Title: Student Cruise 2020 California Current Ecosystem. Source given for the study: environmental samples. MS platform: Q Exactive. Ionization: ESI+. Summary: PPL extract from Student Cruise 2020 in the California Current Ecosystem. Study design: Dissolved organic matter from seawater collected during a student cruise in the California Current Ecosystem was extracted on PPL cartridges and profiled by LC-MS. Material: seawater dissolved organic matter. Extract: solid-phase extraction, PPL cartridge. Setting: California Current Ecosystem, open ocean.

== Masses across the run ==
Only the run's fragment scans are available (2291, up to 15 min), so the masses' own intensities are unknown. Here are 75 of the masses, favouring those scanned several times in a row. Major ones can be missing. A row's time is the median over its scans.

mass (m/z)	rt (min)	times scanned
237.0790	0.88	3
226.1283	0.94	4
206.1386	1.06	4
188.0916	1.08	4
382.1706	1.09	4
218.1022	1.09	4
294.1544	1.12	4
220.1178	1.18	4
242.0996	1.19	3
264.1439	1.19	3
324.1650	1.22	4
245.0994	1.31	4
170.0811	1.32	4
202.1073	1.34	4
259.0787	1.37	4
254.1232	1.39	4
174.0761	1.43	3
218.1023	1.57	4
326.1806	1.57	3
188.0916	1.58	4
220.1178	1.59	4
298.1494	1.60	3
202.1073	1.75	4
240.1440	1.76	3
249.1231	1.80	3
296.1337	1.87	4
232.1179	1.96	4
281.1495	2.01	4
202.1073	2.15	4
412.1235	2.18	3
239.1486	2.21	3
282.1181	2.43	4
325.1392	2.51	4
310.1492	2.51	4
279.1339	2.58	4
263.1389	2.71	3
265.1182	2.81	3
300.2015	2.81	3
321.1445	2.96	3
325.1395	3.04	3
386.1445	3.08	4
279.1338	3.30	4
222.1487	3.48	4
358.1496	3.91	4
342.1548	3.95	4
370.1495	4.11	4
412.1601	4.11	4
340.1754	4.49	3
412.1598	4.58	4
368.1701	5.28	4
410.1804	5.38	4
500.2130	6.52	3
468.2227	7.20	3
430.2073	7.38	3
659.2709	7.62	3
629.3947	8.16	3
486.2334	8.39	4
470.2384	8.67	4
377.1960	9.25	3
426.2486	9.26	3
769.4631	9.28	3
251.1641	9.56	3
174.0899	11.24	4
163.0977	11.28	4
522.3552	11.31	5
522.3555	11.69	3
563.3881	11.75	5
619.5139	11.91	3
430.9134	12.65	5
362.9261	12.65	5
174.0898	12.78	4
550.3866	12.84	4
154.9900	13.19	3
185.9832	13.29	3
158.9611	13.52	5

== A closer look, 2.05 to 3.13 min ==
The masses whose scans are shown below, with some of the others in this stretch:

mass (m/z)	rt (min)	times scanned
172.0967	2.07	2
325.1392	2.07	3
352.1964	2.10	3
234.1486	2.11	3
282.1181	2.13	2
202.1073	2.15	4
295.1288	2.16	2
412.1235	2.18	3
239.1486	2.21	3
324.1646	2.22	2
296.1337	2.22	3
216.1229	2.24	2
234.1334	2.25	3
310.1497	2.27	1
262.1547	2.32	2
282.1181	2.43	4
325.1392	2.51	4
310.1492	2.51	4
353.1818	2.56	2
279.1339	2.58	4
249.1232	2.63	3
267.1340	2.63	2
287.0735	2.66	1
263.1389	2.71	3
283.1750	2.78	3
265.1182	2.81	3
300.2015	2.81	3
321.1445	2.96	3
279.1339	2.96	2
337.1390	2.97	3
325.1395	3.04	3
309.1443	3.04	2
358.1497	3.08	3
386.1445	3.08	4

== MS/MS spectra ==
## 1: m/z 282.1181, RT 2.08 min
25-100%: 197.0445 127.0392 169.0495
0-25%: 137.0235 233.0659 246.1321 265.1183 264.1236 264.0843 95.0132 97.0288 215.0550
Likely formula C10H16O8 ([M+NH4]+, ion C10H20NO8+).

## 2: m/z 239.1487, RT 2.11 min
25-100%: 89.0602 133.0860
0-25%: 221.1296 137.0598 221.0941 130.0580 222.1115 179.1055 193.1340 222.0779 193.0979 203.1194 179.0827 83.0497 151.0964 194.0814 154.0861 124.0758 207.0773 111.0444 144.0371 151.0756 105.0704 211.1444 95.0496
By mass alone: 133.0860 C6H13O3+, 89.0602 C4H9O2+. Commonly read as 133.0860 (polyethylene glycol unit), 89.0602 (polyethylene glycol unit), though other structures fit. Candidate ion formulas, none certain: C10H23O6+, score 0.69. The first would be C10H22O6 as [M+H]+.

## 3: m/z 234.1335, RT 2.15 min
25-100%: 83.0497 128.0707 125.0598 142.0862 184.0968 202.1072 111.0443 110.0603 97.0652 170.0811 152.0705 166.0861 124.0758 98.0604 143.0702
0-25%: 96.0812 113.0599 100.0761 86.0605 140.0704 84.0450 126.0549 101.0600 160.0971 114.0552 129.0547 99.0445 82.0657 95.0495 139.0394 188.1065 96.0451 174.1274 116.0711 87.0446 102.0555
Precursor loses CH4O to 202.1072, C3H9NO2 to 143.0702. Fragments: 202.1072 C9H16NO4+, 184.0968 C9H14NO3+, 142.0862 C7H12NO2+, 128.0707 C6H10NO2+, 125.0598 C7H9O2+, 83.0497 C5H7O+. [M+H]+ of C10H19NO5; a weak lead is N-(4-hydroxy-2,5-dimethoxy-6-methyloxan-3-yl)acetamide, COC1OC(C)C(OC)C(O)C1NC(C)=O or something close to it. Likely class: Organooxygen compounds.

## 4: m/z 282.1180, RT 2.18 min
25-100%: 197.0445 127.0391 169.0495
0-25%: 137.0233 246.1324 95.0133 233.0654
Likely formula C10H16O8 ([M+NH4]+, ion C10H20NO8+).

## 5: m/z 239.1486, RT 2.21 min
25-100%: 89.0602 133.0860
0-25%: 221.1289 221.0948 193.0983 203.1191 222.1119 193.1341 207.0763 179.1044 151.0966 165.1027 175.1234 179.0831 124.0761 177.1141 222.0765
By mass alone: 133.0860 C6H13O3+, 89.0602 C4H9O2+. Commonly read as 133.0860 (polyethylene glycol unit), 89.0602 (polyethylene glycol unit), though other structures fit. Candidate ion formulas, none certain: C10H23O6+, score 0.54. The first would be C10H22O6 as [M+H]+. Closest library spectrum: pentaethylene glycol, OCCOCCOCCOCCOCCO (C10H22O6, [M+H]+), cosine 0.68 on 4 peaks; too weak to name it.

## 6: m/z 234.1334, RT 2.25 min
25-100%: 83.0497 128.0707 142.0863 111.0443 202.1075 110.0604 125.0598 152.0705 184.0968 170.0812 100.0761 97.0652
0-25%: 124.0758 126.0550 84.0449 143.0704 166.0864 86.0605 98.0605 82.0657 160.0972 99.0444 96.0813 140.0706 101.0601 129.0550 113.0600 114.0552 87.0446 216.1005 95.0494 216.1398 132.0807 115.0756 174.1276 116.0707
Precursor loses CH4O to 202.1075, C3H9NO2 to 143.0704. [M+H]+ of C10H19NO5; a weak lead is N-(4-hydroxy-2,5-dimethoxy-6-methyloxan-3-yl)acetamide, COC1OC(C)C(OC)C(O)C1NC(C)=O or something close to it.

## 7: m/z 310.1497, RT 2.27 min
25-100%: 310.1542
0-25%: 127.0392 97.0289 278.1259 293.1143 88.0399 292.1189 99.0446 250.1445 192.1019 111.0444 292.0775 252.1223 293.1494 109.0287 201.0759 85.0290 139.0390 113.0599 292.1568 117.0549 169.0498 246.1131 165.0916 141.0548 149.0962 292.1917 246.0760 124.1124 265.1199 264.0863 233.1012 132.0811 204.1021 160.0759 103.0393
By mass alone: 109.0287 C6H5O2+, 99.0446 C5H7O2+, 97.0289 C5H5O2+, 88.0399 C3H6NO2+, 85.0290 C4H5O2+.

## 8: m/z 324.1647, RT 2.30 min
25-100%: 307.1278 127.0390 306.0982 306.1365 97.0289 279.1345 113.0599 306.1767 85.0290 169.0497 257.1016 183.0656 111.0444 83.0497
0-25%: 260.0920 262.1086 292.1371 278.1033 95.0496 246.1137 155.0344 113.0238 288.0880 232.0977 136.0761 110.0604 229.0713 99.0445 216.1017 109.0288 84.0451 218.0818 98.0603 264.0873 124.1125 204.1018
By mass alone: 127.0390 C6H7O3+, 113.0599 C6H9O2+, 111.0444 C6H7O2+, 97.0289 C5H5O2+, 85.0290 C4H5O2+.

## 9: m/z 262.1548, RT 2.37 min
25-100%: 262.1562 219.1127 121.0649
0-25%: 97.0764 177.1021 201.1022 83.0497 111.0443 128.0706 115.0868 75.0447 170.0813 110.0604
Fragment formulas: 219.1127 C12H15N2O2+, 121.0649 C8H9O+. Likely formula C14H19N3O2 ([M+H]+, ion C14H20N3O2+).

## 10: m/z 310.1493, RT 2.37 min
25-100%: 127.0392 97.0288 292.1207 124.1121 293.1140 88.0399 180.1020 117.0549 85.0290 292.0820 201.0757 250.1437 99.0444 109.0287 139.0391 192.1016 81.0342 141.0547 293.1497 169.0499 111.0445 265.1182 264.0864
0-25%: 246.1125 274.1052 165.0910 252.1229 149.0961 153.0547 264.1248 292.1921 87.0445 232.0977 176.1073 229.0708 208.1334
Ion formula C12H24NO8+; adduct and structure open. This scan alone may not settle the call.

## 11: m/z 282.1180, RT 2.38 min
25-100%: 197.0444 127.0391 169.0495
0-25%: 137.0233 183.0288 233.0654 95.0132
Likely formula C10H16O8 ([M+NH4]+, ion C10H20NO8+).

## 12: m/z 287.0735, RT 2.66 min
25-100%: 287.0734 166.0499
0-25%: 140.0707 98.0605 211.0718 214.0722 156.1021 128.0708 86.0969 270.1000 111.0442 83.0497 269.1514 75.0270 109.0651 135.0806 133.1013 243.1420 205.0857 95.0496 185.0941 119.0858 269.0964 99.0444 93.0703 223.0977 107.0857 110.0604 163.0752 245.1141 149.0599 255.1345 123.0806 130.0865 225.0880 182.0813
By mass alone: 166.0499 C8H8NO3+, 140.0707 C7H10NO2+, 128.0708 C6H10NO2+, 111.0442 C6H7O2+, 86.0969 C5H12N+.

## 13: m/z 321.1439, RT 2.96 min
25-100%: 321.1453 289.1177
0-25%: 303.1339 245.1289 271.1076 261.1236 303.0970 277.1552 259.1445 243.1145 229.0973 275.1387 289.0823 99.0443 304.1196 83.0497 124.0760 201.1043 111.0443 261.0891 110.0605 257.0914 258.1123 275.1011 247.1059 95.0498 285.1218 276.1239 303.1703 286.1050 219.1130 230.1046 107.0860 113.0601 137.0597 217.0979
Precursor loses H2O to 303.1339, CH4O to 289.1177, CO2 to 277.1552, C2H4O2 to 261.1236. Ion formula C16H21N2O5+; adduct and structure open.
Ranked candidates for C16H22N2O6 [M+H-H2O]+:
  Pyriferine b, C=C1CCC(OC)C(=O)C1=C(O)C1(C)NC(=O)CCC(N)C(=O)O1 18%
  something else 82%

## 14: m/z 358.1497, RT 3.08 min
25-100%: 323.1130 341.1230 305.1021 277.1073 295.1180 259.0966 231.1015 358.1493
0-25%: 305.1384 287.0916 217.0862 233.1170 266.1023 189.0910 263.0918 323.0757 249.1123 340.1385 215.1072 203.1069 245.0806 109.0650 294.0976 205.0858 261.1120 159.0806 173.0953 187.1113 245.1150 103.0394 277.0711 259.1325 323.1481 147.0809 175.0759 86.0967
Ion formula C16H24NO8+; adduct and structure open.

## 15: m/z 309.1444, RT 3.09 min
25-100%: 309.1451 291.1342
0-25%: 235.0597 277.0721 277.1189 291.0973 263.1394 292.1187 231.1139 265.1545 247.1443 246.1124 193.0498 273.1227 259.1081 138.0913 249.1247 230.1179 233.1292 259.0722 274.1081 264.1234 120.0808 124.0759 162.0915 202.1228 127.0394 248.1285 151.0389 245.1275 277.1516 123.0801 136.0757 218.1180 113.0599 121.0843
Assigned product ions: 292.1187 C15H18NO5+, 291.1342 C15H19N2O4+, 277.1189 C14H17N2O4+, 263.1394 C14H19N2O3+. Ion formula C15H21N2O5+; adduct and structure open.

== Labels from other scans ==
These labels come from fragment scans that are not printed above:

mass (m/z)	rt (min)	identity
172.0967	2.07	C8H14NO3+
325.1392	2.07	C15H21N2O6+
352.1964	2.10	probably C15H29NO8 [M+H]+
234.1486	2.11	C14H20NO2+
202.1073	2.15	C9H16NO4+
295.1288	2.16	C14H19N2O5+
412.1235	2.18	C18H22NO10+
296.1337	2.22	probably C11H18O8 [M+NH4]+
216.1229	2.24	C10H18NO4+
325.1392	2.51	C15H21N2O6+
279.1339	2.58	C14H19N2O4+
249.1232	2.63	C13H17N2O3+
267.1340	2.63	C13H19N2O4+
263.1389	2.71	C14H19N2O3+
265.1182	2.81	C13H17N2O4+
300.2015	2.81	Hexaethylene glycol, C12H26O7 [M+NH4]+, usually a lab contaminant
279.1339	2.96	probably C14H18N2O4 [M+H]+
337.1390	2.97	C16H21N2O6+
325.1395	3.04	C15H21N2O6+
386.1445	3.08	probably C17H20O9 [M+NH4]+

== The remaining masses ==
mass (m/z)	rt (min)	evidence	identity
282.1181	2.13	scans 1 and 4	probably C10H16O8 [M+NH4]+
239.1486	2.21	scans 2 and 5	unlabelled
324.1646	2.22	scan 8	unlabelled
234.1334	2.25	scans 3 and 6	tentatively N-(4-hydroxy-2,5-dimethoxy-6-methyloxan-3-yl)acetamide or an isomer, C10H19NO5 [M+H]+
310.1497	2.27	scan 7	unlabelled
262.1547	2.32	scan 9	probably C14H19N3O2 [M+H]+
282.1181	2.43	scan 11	probably C10H16O8 [M+NH4]+
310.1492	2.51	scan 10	probably C12H24NO8+
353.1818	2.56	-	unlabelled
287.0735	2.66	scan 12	unlabelled
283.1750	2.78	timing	probably [M+H]+ of the molecule that gives 300.2015 (Hexaethylene glycol), usually a lab contaminant
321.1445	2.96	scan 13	C16H21N2O5+
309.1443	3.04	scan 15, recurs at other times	C15H21N2O5+ (perhaps background, or a peak's tail)
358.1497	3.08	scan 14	C16H24NO8+

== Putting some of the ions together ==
- At 2.81 min, 2 masses probably come from one molecule, Hexaethylene glycol (C12H26O7), usually a lab contaminant: 300.2015 [M+NH4]+ and 283.1750 [M+H]+.